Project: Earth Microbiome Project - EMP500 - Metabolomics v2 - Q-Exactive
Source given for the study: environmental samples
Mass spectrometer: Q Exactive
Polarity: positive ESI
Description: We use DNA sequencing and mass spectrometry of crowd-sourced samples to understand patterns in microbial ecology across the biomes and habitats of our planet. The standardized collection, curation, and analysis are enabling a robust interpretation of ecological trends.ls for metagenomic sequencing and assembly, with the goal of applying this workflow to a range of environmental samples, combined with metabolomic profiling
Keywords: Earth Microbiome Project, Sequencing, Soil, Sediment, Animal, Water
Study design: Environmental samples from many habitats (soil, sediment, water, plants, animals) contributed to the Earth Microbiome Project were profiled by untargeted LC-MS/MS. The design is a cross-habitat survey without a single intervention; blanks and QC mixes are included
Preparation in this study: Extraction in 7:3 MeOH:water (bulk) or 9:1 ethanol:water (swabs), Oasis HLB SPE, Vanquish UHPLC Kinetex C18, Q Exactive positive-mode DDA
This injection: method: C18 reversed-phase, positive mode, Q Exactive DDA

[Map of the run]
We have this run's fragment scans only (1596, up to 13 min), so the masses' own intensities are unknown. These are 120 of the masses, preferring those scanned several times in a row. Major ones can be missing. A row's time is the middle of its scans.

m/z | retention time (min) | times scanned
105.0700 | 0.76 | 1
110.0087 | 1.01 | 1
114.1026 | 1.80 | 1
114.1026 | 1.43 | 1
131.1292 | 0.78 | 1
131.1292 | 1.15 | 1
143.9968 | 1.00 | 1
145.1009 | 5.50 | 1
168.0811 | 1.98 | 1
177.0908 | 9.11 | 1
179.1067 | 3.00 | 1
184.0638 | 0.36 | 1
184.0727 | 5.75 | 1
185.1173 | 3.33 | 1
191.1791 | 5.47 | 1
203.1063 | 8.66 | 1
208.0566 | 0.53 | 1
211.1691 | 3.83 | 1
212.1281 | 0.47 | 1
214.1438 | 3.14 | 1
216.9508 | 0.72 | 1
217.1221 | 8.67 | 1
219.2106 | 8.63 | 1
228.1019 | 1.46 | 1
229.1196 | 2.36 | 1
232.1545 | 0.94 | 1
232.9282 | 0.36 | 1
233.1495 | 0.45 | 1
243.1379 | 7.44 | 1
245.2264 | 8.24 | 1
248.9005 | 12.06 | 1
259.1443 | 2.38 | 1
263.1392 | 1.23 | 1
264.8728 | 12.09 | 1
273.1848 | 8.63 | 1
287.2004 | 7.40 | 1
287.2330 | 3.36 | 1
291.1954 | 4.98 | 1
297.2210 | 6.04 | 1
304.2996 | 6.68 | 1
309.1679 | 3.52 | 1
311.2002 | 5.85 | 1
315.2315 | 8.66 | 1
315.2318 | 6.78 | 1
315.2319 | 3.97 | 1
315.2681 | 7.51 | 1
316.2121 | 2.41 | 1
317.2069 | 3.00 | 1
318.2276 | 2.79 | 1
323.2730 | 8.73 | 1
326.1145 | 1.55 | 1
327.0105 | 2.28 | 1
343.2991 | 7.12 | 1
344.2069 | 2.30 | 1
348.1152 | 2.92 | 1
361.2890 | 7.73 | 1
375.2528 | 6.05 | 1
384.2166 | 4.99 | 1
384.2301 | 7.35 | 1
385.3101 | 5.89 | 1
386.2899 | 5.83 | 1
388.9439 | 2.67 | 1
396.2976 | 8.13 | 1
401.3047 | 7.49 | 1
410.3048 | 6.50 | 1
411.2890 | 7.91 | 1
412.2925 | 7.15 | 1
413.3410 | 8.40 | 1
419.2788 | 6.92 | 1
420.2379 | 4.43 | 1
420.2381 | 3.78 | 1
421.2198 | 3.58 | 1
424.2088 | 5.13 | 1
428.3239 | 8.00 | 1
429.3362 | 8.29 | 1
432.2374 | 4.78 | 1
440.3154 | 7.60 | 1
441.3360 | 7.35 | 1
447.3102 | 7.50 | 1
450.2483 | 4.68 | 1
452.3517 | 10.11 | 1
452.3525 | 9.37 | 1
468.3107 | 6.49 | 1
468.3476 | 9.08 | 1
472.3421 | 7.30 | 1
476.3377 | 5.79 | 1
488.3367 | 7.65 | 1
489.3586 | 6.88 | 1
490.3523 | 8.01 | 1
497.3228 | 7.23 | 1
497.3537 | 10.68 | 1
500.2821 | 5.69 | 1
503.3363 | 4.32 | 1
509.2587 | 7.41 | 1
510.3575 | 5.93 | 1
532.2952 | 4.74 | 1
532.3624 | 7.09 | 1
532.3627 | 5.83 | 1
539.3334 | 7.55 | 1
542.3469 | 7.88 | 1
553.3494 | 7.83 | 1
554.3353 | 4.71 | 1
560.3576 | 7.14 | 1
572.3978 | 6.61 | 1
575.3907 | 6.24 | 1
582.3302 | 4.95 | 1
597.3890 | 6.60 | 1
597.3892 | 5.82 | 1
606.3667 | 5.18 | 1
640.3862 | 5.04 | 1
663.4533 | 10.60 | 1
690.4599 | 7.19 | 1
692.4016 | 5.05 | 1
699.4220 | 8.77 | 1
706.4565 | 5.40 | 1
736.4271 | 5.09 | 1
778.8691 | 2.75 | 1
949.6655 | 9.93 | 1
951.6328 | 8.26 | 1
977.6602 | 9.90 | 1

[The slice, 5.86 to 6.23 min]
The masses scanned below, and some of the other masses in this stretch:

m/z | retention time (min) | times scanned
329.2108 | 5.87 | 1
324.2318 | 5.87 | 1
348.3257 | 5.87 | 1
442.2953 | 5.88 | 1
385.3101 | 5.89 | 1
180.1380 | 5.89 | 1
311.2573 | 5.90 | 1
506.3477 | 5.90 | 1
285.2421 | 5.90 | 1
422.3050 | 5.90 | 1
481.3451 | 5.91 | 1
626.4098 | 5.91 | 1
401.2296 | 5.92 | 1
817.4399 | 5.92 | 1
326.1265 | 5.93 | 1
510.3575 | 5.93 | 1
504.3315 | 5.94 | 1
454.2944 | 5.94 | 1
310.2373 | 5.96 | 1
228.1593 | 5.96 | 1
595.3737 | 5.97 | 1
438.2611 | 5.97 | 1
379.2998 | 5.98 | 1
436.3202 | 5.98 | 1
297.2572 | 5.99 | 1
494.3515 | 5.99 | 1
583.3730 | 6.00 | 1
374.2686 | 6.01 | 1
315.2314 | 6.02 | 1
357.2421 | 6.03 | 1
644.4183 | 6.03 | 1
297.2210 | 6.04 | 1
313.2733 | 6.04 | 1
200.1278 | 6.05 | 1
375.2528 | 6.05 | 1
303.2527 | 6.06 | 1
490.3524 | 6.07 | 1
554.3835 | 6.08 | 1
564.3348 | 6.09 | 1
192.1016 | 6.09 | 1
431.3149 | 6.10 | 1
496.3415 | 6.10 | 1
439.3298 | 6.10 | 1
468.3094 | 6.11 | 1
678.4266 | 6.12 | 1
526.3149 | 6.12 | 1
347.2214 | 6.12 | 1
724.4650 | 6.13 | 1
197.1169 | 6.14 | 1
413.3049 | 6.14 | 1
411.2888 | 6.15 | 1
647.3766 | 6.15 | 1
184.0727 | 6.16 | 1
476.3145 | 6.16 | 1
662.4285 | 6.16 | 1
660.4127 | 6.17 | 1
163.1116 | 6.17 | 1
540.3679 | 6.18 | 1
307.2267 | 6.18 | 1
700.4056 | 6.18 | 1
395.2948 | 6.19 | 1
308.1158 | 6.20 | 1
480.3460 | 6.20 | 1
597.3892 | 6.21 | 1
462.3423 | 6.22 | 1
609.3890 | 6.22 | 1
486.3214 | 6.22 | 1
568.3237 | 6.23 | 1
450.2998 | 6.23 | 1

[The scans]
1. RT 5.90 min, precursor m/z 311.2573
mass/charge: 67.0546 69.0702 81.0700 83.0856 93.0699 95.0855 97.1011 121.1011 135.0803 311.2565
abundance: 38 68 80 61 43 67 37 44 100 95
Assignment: Ion formula C19H35O3+; adduct and structure open. Confidence 0.92.
Peak assignments:
- 311.2565 C19H35O3+ precursor
- 135.0803 C9H11O+
- 97.1011 C7H13+
- 95.0855 C7H11+
- 93.0699 C7H9+
- 83.0856 C6H11+
- 81.0700 C6H9+
- 69.0702 C5H9+
- 67.0546 C5H7+

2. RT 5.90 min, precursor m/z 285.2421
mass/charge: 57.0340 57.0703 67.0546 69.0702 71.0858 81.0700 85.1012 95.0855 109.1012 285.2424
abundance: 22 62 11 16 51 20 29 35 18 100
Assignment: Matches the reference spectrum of MG 14:0: C17H34O4, ion [M+H-H2O]+. Branching and the place of the chain on the backbone are not determined.
Peak assignments:
- 285.2424 C17H33O3+ precursor
- 109.1012 C8H13+
- 95.0855 C7H11+
- 85.1012 C6H13+
- 81.0700 C6H9+
- 71.0858 C5H11+
- 69.0702 C5H9+
- 67.0546 C5H7+
- 57.0703 C4H9+
- 57.0340 C3H5O+

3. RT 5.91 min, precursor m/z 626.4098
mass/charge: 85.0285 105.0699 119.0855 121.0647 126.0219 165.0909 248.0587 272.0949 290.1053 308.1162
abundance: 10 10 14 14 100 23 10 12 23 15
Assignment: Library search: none. No formula scored well. By mass alone: 121.0647 C8H9O+, 119.0855 C9H11+, 105.0699 C8H9+, 85.0285 C4H5O2+.

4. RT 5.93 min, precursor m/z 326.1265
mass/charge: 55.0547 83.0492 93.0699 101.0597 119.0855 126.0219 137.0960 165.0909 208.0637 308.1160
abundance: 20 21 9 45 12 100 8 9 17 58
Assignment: Ion C12H24NO7S+, likely [M+H]+ of C12H23NO7S; structure open. Confidence 0.86. Likely class: Fatty Acyls.
Peak assignments:
- 308.1160 C12H22NO6S+ (H2O lost)
- 208.0637 C7H14NO4S+
- 165.0909 C10H13O2+
- 137.0960 C9H13O+
- 126.0219 C2H8NO3S+
- 119.0855 C9H11+
- 101.0597 C5H9O2+
- 93.0699 C7H9+
- 83.0492 C5H7O+
- 55.0547 C4H7+

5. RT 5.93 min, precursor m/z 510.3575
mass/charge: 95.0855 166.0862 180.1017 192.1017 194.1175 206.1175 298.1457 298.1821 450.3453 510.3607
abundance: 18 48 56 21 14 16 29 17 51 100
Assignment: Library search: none. No formula scored well. By mass alone: 95.0855 C7H11+.

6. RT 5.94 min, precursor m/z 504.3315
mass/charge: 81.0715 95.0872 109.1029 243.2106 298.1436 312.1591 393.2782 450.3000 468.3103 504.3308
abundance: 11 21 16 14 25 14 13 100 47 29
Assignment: Ion C29H46NO6+, likely [M+H]+ of C29H45NO6; structure open. Confidence 0.92.
Peak assignments:
- 504.3308 C29H46NO6+ precursor
- 468.3103 C29H42NO4+ (2 H2O lost)
- 450.3000 C29H40NO3+ (3 H2O lost)
- 393.2782 C27H37O2+
- 243.2106 C18H27+

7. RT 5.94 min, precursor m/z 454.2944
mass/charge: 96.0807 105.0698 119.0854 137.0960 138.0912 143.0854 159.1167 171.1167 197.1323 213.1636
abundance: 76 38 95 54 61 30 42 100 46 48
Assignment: Ion formula C28H40NO4+; adduct and structure open. Confidence 0.96.
Peak assignments:
- 213.1636 C16H21+
- 197.1323 C15H17+
- 171.1167 C13H15+
- 159.1167 C12H15+
- 143.0854 C11H11+
- 138.0912 C8H12NO+
- 137.0960 C9H13O+
- 119.0854 C9H11+
- 105.0698 C8H9+
- 96.0807 C6H10N+

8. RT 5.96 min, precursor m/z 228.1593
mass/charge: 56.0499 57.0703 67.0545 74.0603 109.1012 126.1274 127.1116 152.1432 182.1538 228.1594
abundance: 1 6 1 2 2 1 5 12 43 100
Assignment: Ion formula C12H22NO3+; adduct and structure open. Confidence 1.00. Likely class: Carboxylic acids and derivatives.
Peak assignments:
- 228.1594 C12H22NO3+ precursor
- 182.1538 C11H20NO+ (CH2O2 lost)
- 152.1432 C10H18N+ (C2H4O3 lost)
- 127.1116 C8H15O+
- 57.0703 C4H9+

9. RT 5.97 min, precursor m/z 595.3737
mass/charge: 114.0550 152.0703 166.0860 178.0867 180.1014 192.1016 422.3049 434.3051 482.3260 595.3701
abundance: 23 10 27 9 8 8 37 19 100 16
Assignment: Ion C35H51N2O6+, likely [M+H]+ of C35H50N2O6; structure open. Confidence 0.86.
Peak assignments:
- 595.3701 C35H51N2O6+ precursor
- 482.3260 C30H44NO4+
- 434.3051 C29H40NO2+
- 422.3049 C28H40NO2+
- 192.1016 C11H14NO2+
- 180.1014 C10H14NO2+
- 178.0867 C10H12NO2+
- 166.0860 C9H12NO2+
- 152.0703 C8H10NO2+
- 114.0550 C5H8NO2+

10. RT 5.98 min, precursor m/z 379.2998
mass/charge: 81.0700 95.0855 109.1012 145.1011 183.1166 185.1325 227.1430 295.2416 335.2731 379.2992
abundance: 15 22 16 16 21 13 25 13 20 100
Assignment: Ion formula C27H39O+; adduct and structure open. Confidence 0.90.
Peak assignments:
- 379.2992 C27H39O+ precursor
- 335.2731 C25H35+ (C2H4O lost)
- 295.2416 C22H31+ (C5H8O lost)
- 227.1430 C16H19O+
- 185.1325 C14H17+
- 183.1166 C14H15+
- 145.1011 C11H13+
- 109.1012 C8H13+
- 95.0855 C7H11+
- 81.0700 C6H9+

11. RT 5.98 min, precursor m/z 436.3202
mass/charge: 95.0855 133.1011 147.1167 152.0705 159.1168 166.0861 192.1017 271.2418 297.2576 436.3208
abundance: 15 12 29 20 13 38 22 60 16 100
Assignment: Ion formula C29H42NO2+; adduct and structure open. Possibly formed in the source. Confidence 0.92.
Peak assignments:
- 436.3208 C29H42NO2+ precursor
- 297.2576 C22H33+
- 271.2418 C20H31+
- 192.1017 C11H14NO2+
- 166.0861 C9H12NO2+
- 159.1168 C12H15+
- 152.0705 C8H10NO2+
- 147.1167 C11H15+
- 95.0855 C7H11+

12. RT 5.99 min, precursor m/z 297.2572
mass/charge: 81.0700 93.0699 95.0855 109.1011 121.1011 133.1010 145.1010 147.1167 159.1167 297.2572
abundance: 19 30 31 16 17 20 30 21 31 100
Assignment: Ion formula C22H33+; adduct and structure open. Confidence 0.92.
Peak assignments:
- 297.2572 C22H33+ precursor
- 159.1167 C12H15+
- 147.1167 C11H15+
- 145.1010 C11H13+
- 109.1011 C8H13+
- 95.0855 C7H11+
- 93.0699 C7H9+
- 81.0700 C6H9+

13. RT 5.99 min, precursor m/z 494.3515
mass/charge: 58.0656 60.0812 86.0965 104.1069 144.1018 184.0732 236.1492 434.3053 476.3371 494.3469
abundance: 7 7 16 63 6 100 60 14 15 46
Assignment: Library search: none. Formula candidates: C25H52NO6S+ 0.29. By mass alone: 144.1018 C7H14NO2+, 104.1069 C5H14NO+, 86.0965 C5H12N+, 60.0812 C3H10N+, 58.0656 C3H8N+.

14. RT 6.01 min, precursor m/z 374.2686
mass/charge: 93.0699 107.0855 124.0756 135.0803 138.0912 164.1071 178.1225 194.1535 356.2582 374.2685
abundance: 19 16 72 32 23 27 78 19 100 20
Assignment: Ion formula C23H36NO3+; adduct and structure open. Confidence 0.99.
Peak assignments:
- 374.2685 C23H36NO3+ precursor
- 356.2582 C23H34NO2+ (H2O lost)
- 194.1535 C12H20NO+
- 178.1225 C11H16NO+
- 164.1071 C10H14NO+
- 138.0912 C8H12NO+
- 135.0803 C9H11O+
- 124.0756 C7H10NO+
- 107.0855 C8H11+
- 93.0699 C7H9+

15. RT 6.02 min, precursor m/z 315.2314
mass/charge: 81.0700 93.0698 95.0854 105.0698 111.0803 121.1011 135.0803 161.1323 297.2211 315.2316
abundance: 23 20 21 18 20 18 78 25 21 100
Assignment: Ion C21H31O2+, likely [M+H]+ of C21H30O2; structure open. Confidence 0.71.
Peak assignments:
- 315.2316 C21H31O2+ precursor
- 297.2211 C21H29O+ (H2O lost)
- 161.1323 C12H17+
- 135.0803 C9H11O+
- 111.0803 C7H11O+
- 105.0698 C8H9+
- 95.0854 C7H11+
- 93.0698 C7H9+
- 81.0700 C6H9+

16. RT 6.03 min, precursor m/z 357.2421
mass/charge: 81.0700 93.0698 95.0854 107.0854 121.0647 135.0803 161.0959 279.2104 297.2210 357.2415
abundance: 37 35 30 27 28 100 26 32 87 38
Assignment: Level 3: related to the [M+H]+ ion of Pregnenolone acetate, CC(=O)OC1CCC2(C)C(=CCC3C2CCC2(C)C(C(C)=O)CCC32)C1, with -H2 (-2.0157 Da). (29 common, 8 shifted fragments) Formula C23H32O3, [M+H]+. Treat the relationship as a lead only.
Peak assignments:
- 357.2415 C23H33O3+ precursor
- 297.2210 C21H29O+ (C2H4O2 lost)
- 279.2104 C21H27+ (C2H6O3 lost)
- 107.0854 C8H11+
- 95.0854 C7H11+
- 93.0698 C7H9+
- 81.0700 C6H9+

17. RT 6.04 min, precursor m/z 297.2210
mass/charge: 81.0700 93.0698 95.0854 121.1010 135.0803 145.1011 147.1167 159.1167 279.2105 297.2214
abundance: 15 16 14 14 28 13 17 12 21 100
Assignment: Appears at about the same time as scan 15, and the two masses fit one molecule, C21H30O2, as [M+H]+ there and [M+H-H2O]+ here. So this ion is probably C21H29O+.
Peak assignments:
- 297.2214 C21H29O+ precursor
- 279.2105 C21H27+ (H2O lost)
- 159.1167 C12H15+
- 147.1167 C11H15+
- 145.1011 C11H13+
- 135.0803 C9H11O+
- 95.0854 C7H11+
- 93.0698 C7H9+
- 81.0700 C6H9+

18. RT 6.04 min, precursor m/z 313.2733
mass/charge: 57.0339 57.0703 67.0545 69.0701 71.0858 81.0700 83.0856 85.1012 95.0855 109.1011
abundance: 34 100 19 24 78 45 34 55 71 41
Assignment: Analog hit: MG 12:0 | [M+H-H2O]+ | delta +56.0626 | +C4H8. (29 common, 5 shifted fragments) Ion formula C19H37O3+. Probably C4H8 more (longer chain); the site is not known. The formula is firmer than the structure.
Peak assignments:
- 109.1011 C8H13+
- 95.0855 C7H11+
- 85.1012 C6H13+
- 83.0856 C6H11+
- 81.0700 C6H9+
- 71.0858 C5H11+
- 69.0701 C5H9+
- 67.0545 C5H7+
- 57.0703 C4H9+
- 57.0339 C3H5O+

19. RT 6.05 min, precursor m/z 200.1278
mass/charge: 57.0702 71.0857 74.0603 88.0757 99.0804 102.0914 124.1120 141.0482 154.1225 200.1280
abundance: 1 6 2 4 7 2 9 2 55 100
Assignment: Ion C10H18NO3+, likely [M+H]+ of C10H17NO3; structure open. Confidence 0.72.
Peak assignments:
- 200.1280 C10H18NO3+ precursor
- 154.1225 C9H16NO+ (CH2O2 lost)
- 124.1120 C8H14N+ (C2H4O3 lost)
- 99.0804 C6H11O+
- 88.0757 C4H10NO+
- 74.0603 C3H8NO+
- 71.0857 C5H11+

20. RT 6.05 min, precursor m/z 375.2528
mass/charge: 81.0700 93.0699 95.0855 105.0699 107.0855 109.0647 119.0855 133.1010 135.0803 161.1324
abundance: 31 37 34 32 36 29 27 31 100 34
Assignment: Ion formula C23H35O4+; adduct and structure open. Confidence 1.00.
Peak assignments:
- 161.1324 C12H17+
- 135.0803 C9H11O+
- 119.0855 C9H11+
- 109.0647 C7H9O+
- 107.0855 C8H11+
- 105.0699 C8H9+
- 95.0855 C7H11+
- 93.0699 C7H9+
- 81.0700 C6H9+

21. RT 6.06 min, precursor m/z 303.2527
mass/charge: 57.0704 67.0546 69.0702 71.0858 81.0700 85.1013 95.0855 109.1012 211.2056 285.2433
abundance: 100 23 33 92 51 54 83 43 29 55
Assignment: Ion C17H35O4+, likely [M+H]+ of C17H34O4; structure open. Confidence 0.99.
Peak assignments:
- 285.2433 C17H33O3+ (H2O lost)
- 211.2056 C14H27O+ (C3H8O3 lost)
- 109.1012 C8H13+
- 95.0855 C7H11+
- 85.1013 C6H13+
- 81.0700 C6H9+
- 71.0858 C5H11+
- 69.0702 C5H9+
- 67.0546 C5H7+
- 57.0704 C4H9+

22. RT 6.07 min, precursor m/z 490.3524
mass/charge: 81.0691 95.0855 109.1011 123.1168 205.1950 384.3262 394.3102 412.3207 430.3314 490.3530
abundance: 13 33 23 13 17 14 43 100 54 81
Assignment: Ion formula C29H48NO5+; adduct and structure open. Confidence 1.00.
Peak assignments:
- 490.3530 C29H48NO5+ precursor
- 430.3314 C27H44NO3+ (C2H4O2 lost)
- 412.3207 C27H42NO2+ (C2H6O3 lost)
- 394.3102 C27H40NO+
- 384.3262 C26H42NO+
- 205.1950 C15H25+
- 109.1011 C8H13+
- 95.0855 C7H11+
- 81.0691 C6H9+

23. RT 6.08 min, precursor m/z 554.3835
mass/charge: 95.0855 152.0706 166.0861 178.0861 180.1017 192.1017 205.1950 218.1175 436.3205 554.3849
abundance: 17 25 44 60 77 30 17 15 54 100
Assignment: Ion formula C34H52NO5+; adduct and structure open. Confidence 0.99.
Peak assignments:
- 554.3849 C34H52NO5+ precursor
- 436.3205 C29H42NO2+
- 218.1175 C13H16NO2+
- 205.1950 C15H25+
- 192.1017 C11H14NO2+
- 180.1017 C10H14NO2+
- 178.0861 C10H12NO2+
- 166.0861 C9H12NO2+
- 152.0706 C8H10NO2+
- 95.0855 C7H11+

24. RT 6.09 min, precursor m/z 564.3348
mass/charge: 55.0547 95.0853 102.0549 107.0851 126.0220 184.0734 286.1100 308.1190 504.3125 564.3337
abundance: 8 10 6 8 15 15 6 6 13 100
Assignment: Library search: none. Formula candidates: C31H50NO6S+ 0.76. Assuming C31H50NO6S+: fragment formulas: 504.3125 C29H46NO4S+, 286.1100 C13H20NO4S+, 126.0220 C2H8NO3S+, 107.0851 C8H11+, 102.0549 C4H8NO2+, 95.0853 C7H11+, 55.0547 C4H7+. Precursor loses C2H4O2 to 504.3125.

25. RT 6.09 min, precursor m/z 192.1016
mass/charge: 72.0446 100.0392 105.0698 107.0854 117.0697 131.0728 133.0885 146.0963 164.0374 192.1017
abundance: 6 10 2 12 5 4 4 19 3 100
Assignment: Ion formula C11H14NO2+; adduct and structure open. Confidence 0.97.
Peak assignments:
- 192.1017 C11H14NO2+ precursor
- 146.0963 C10H12N+ (CH2O2 lost)
- 131.0728 C9H9N+•
- 117.0697 C9H9+ (C2H5NO2 lost)
- 107.0854 C8H11+ (C3H3NO2 lost)
- 105.0698 C8H9+ (C3H5NO2 lost)
- 100.0392 C4H6NO2+ (C7H8 lost)
- 72.0446 C3H6NO+

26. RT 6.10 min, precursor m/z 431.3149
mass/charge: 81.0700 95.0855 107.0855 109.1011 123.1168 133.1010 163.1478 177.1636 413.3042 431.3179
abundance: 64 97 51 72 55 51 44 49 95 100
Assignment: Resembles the [M+H-H2O]+ spectrum of Deoxycholic acid (CC(CCC(=O)O)C1CCC2C3CCC4CC(O)CCC4(C)C3CC(O)C12C, m/z 375.2894); the precursor differs by +C3H4O. 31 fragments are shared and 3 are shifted. That gives C27H43O4+. Treat the relationship as a lead only.
Peak assignments:
- 431.3179 C27H43O4+ precursor
- 413.3042 C27H41O3+ (H2O lost)
- 163.1478 C12H19+
- 109.1011 C8H13+
- 107.0855 C8H11+
- 95.0855 C7H11+
- 81.0700 C6H9+

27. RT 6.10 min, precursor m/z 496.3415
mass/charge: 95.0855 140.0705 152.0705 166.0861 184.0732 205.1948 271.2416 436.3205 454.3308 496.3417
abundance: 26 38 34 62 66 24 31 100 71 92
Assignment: C31H46NO4+ fits the precursor's mass; [M+H]+ of C31H45NO4. Structure not assigned.
Peak assignments:
- 496.3417 C31H46NO4+ precursor
- 454.3308 C29H44NO3+ (C2H2O lost)
- 436.3205 C29H42NO2+ (C2H4O2 lost)
- 271.2416 C20H31+
- 205.1948 C15H25+
- 166.0861 C9H12NO2+
- 152.0705 C8H10NO2+
- 140.0705 C7H10NO2+
- 95.0855 C7H11+

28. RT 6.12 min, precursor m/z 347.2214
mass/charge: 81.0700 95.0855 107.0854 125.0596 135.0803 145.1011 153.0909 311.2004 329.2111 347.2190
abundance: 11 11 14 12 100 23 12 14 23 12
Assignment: Ion formula C21H31O4+; adduct and structure open. Confidence 1.00.
Peak assignments:
- 347.2190 C21H31O4+ precursor
- 329.2111 C21H29O3+ (H2O lost)
- 311.2004 C21H27O2+ (2 H2O lost)
- 153.0909 C9H13O2+
- 145.1011 C11H13+
- 135.0803 C9H11O+
- 125.0596 C7H9O2+
- 107.0854 C8H11+
- 95.0855 C7H11+
- 81.0700 C6H9+

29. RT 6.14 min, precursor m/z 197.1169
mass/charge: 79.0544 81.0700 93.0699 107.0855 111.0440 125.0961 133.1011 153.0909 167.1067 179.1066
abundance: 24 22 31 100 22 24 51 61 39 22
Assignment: [M+H]+ of C11H16O3; a weak lead is Loliolide, CC1(C)CC(O)CC2(C)OC(=O)C=C12 or something close to it. Confidence 0.62.
Peak assignments:
- 179.1066 C11H15O2+ (H2O lost)
- 167.1067 C10H15O2+ (CH2O lost)
- 153.0909 C9H13O2+ (C2H4O lost)
- 125.0961 C8H13O+ (C3H4O2 lost)
- 111.0440 C6H7O2+ (C5H10O lost)
- 107.0855 C8H11+ (C3H6O3 lost)
- 93.0699 C7H9+
- 81.0700 C6H9+
- 79.0544 C6H7+
Possible structures for C11H16O3 [M+H]+ (probability):
- Loliolide, CC1(C)CC(O)CC2(C)OC(=O)C=C12: 0.35
- 9-ethyl-8-hydroxy-4-oxatricyclo[5.2.1.02,6]decan-3-one, CCC1C(O)C2CC1C1C(=O)OCC21: 0.05
- 8-ethyl-9-hydroxy-4-oxatricyclo[5.2.1.02,6]decan-3-one, CCC1C(O)C2CC1C1COC(=O)C21: 0.04
- 8-hydroxy-5,5-dimethyl-4-oxatricyclo[5.2.1.02,6]decan-3-one, CC1(C)OC(=O)C2C3CC(O)C(C3)C21: 0.04
- none of these: 0.52

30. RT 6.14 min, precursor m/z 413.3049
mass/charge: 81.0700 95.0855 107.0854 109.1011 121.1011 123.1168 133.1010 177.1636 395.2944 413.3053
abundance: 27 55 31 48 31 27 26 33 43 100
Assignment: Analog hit: alphitolic acid | C=C(C)C1CCC2(C(=O)O)CCC3(C)C(CCC4C5(C)CC(O)C(O)C(C)(C)C5CCC43C)C12 | [M+H-H2O]+ | delta -42.0470 | -C3H6. 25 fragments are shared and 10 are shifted. Ion formula C27H41O3+. The link is tentative.
Peak assignments:
- 413.3053 C27H41O3+ precursor
- 395.2944 C27H39O2+ (H2O lost)
- 177.1636 C13H21+
- 109.1011 C8H13+
- 107.0854 C8H11+
- 95.0855 C7H11+
- 81.0700 C6H9+

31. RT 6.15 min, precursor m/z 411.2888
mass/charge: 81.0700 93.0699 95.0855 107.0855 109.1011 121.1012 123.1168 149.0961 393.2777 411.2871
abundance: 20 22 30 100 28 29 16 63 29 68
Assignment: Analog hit: FA 20:3 | [M+H]+ | delta +104.0262 | +C7H4O. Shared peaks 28, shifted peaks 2. Ion C27H39O3+, neutral C27H38O3. The formula is firmer than the structure.
Peak assignments:
- 411.2871 C27H39O3+ precursor
- 393.2777 C27H37O2+ (H2O lost)
- 149.0961 C10H13O+
- 109.1011 C8H13+
- 107.0855 C8H11+
- 95.0855 C7H11+
- 93.0699 C7H9+
- 81.0700 C6H9+

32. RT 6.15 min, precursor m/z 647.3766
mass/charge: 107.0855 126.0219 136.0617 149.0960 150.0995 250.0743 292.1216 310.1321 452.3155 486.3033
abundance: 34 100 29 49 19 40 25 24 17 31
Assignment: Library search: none. No formula scored well. By mass alone: 149.0960 C10H13O+, 136.0617 C5H6N5+, 107.0855 C8H11+.

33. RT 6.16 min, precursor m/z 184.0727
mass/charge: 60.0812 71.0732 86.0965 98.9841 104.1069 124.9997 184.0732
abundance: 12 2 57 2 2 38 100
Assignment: Ion formula C5H15NO4P+; adduct and structure open. Confidence 1.00.
Peak assignments:
- 184.0732 C5H15NO4P+ precursor
- 124.9997 C2H6O4P+ (C3H9N lost)
- 86.0965 C5H12N+ (H3PO4 lost)
- 60.0812 C3H10N+

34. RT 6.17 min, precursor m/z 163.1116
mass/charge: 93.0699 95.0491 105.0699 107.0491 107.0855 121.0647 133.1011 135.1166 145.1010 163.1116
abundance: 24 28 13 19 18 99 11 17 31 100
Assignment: Ion formula C11H15O+; adduct and structure open. Confidence 1.00.
Peak assignments:
- 163.1116 C11H15O+ precursor
- 145.1010 C11H13+ (H2O lost)
- 121.0647 C8H9O+ (C3H6 lost)
- 107.0855 C8H11+ (C3H4O lost)
- 107.0491 C7H7O+ (C4H8 lost)
- 105.0699 C8H9+ (C3H6O lost)
- 95.0491 C6H7O+ (C5H8 lost)
- 93.0699 C7H9+ (C4H6O lost)

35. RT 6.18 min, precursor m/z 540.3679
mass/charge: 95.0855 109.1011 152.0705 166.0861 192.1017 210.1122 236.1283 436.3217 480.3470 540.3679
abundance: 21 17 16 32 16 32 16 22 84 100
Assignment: Ion formula C33H50NO5+; adduct and structure open. Confidence 0.94.
Peak assignments:
- 540.3679 C33H50NO5+ precursor
- 480.3470 C31H46NO3+ (C2H4O2 lost)
- 436.3217 C29H42NO2+
- 236.1283 C13H18NO3+
- 210.1122 C11H16NO3+
- 192.1017 C11H14NO2+
- 166.0861 C9H12NO2+
- 152.0705 C8H10NO2+
- 109.1011 C8H13+
- 95.0855 C7H11+

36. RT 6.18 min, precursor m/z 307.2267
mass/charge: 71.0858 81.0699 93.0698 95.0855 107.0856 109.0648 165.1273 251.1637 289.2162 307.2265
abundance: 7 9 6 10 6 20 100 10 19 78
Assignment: Ion formula C19H31O3+; adduct and structure open. Confidence 1.00.
Peak assignments:
- 307.2265 C19H31O3+ precursor
- 289.2162 C19H29O2+ (H2O lost)
- 251.1637 C15H23O3+ (C4H8 lost)
- 165.1273 C11H17O+
- 109.0648 C7H9O+
- 107.0856 C8H11+
- 95.0855 C7H11+
- 93.0698 C7H9+
- 81.0699 C6H9+
- 71.0858 C5H11+
Possible structures for C19H30O3 [M+H]+ (probability):
- 9-(3-methyl-5-pentylfuran-2-yl)non-8-enoic acid, CCCCCc1cc(C)c(C=CCCCCCCC(=O)O)o1: 0.17
- none of these: 0.83

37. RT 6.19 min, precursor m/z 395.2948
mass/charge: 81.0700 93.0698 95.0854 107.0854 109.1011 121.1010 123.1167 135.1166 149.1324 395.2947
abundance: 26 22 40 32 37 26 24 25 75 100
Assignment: Ion formula C27H39O2+; adduct and structure open. Confidence 1.00.
Peak assignments:
- 395.2947 C27H39O2+ precursor
- 149.1324 C11H17+
- 109.1011 C8H13+
- 107.0854 C8H11+
- 95.0854 C7H11+
- 93.0698 C7H9+
- 81.0700 C6H9+

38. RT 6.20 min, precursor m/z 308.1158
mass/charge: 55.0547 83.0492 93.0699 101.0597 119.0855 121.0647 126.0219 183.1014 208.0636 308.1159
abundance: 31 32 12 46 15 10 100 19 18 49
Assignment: Best ion formula, uncertain: C12H22NO6S+. Confidence 0.56.
Peak assignments:
- 308.1159 C12H22NO6S+ precursor
- 208.0636 C7H14NO4S+
- 183.1014 C10H15O3+
- 126.0219 C2H8NO3S+
- 121.0647 C8H9O+
- 119.0855 C9H11+
- 101.0597 C5H9O2+
- 93.0699 C7H9+
- 83.0492 C5H7O+
- 55.0547 C4H7+

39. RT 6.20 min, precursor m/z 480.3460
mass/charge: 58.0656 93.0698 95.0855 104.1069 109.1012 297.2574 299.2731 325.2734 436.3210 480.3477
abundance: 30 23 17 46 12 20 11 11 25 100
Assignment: The ion is best explained as C31H46NO3+.
Peak assignments:
- 480.3477 C31H46NO3+ precursor
- 436.3210 C29H42NO2+ (C2H4O lost)
- 325.2734 C20H37O3+
- 299.2731 C22H35+
- 297.2574 C22H33+
- 109.1012 C8H13+
- 104.1069 C5H14NO+
- 95.0855 C7H11+
- 93.0698 C7H9+
- 58.0656 C3H8N+

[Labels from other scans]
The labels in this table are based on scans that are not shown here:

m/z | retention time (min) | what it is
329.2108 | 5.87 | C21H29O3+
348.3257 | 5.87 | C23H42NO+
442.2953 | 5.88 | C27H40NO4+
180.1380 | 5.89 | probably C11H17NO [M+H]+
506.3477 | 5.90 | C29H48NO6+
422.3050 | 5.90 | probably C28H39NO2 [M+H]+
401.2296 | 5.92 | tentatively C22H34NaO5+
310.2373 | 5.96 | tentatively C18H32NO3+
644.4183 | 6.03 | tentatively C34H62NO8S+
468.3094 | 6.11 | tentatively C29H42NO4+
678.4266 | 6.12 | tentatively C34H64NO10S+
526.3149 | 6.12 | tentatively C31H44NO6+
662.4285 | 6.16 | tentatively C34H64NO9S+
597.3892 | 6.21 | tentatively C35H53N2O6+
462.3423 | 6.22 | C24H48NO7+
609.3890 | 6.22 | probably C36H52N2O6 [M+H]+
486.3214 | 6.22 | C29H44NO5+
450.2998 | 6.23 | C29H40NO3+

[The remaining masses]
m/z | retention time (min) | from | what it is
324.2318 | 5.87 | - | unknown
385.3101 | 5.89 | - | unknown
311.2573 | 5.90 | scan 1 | C19H35O3+
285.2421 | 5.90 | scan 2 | putatively MG 14:0, C17H34O4 [M+H-H2O]+
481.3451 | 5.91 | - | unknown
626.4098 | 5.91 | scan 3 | unknown
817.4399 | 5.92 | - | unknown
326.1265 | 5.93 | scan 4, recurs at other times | probably C12H23NO7S [M+H]+ (perhaps background, or a peak's tail)
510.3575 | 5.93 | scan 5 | unknown
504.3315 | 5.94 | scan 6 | probably C29H45NO6 [M+H]+
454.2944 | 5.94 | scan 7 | C28H40NO4+
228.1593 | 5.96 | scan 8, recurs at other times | C12H22NO3+ (perhaps background, or a peak's tail)
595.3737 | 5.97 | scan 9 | probably C35H50N2O6 [M+H]+
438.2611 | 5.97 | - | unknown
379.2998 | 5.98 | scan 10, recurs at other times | C27H39O+ (perhaps background, or a peak's tail)
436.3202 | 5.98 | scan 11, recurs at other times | probably C29H42NO2+ (perhaps background, or a peak's tail)
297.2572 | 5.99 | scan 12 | C22H33+
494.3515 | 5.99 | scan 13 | unknown
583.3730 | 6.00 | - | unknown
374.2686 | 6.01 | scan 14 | C23H36NO3+
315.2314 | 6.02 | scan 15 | probably C21H30O2 [M+H]+
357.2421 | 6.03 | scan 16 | probably C23H32O3 [M+H]+
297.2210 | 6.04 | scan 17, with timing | probably [M+H-H2O]+ of the molecule that gives 315.2314 (C21H30O2)
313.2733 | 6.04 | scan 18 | C19H37O3+
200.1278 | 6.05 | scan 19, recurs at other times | probably C10H17NO3 [M+H]+ (perhaps background, or a peak's tail)
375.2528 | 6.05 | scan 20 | C23H35O4+
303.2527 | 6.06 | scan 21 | probably C17H34O4 [M+H]+
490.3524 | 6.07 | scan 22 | C29H48NO5+
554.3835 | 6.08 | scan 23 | C34H52NO5+
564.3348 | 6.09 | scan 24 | unknown
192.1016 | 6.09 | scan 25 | C11H14NO2+
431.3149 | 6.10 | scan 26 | C27H43O4+
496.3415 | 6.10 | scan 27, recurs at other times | probably C31H45NO4 [M+H]+ (perhaps background, or a peak's tail)
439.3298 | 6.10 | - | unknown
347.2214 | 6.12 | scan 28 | C21H31O4+
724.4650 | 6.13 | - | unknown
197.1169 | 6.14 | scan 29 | tentatively Loliolide or an isomer, C11H16O3 [M+H]+
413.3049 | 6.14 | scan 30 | C27H41O3+
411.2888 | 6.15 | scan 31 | probably C27H38O3 [M+H]+
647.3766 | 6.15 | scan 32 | unknown
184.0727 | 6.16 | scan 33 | C5H15NO4P+
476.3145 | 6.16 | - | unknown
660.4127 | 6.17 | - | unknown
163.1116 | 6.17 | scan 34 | C11H15O+
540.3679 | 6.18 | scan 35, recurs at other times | C33H50NO5+ (perhaps background, or a peak's tail)
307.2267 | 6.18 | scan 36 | C19H31O3+
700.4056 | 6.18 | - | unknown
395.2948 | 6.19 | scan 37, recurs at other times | C27H39O2+ (perhaps background, or a peak's tail)
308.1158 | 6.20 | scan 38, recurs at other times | tentatively C12H22NO6S+ (perhaps background, or a peak's tail)
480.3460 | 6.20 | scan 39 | C31H46NO3+
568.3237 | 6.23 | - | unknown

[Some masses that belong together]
- At 6.02 min, 2 masses probably come from one molecule, C21H30O2: 315.2314 [M+H]+ and 297.2210 [M+H-H2O]+.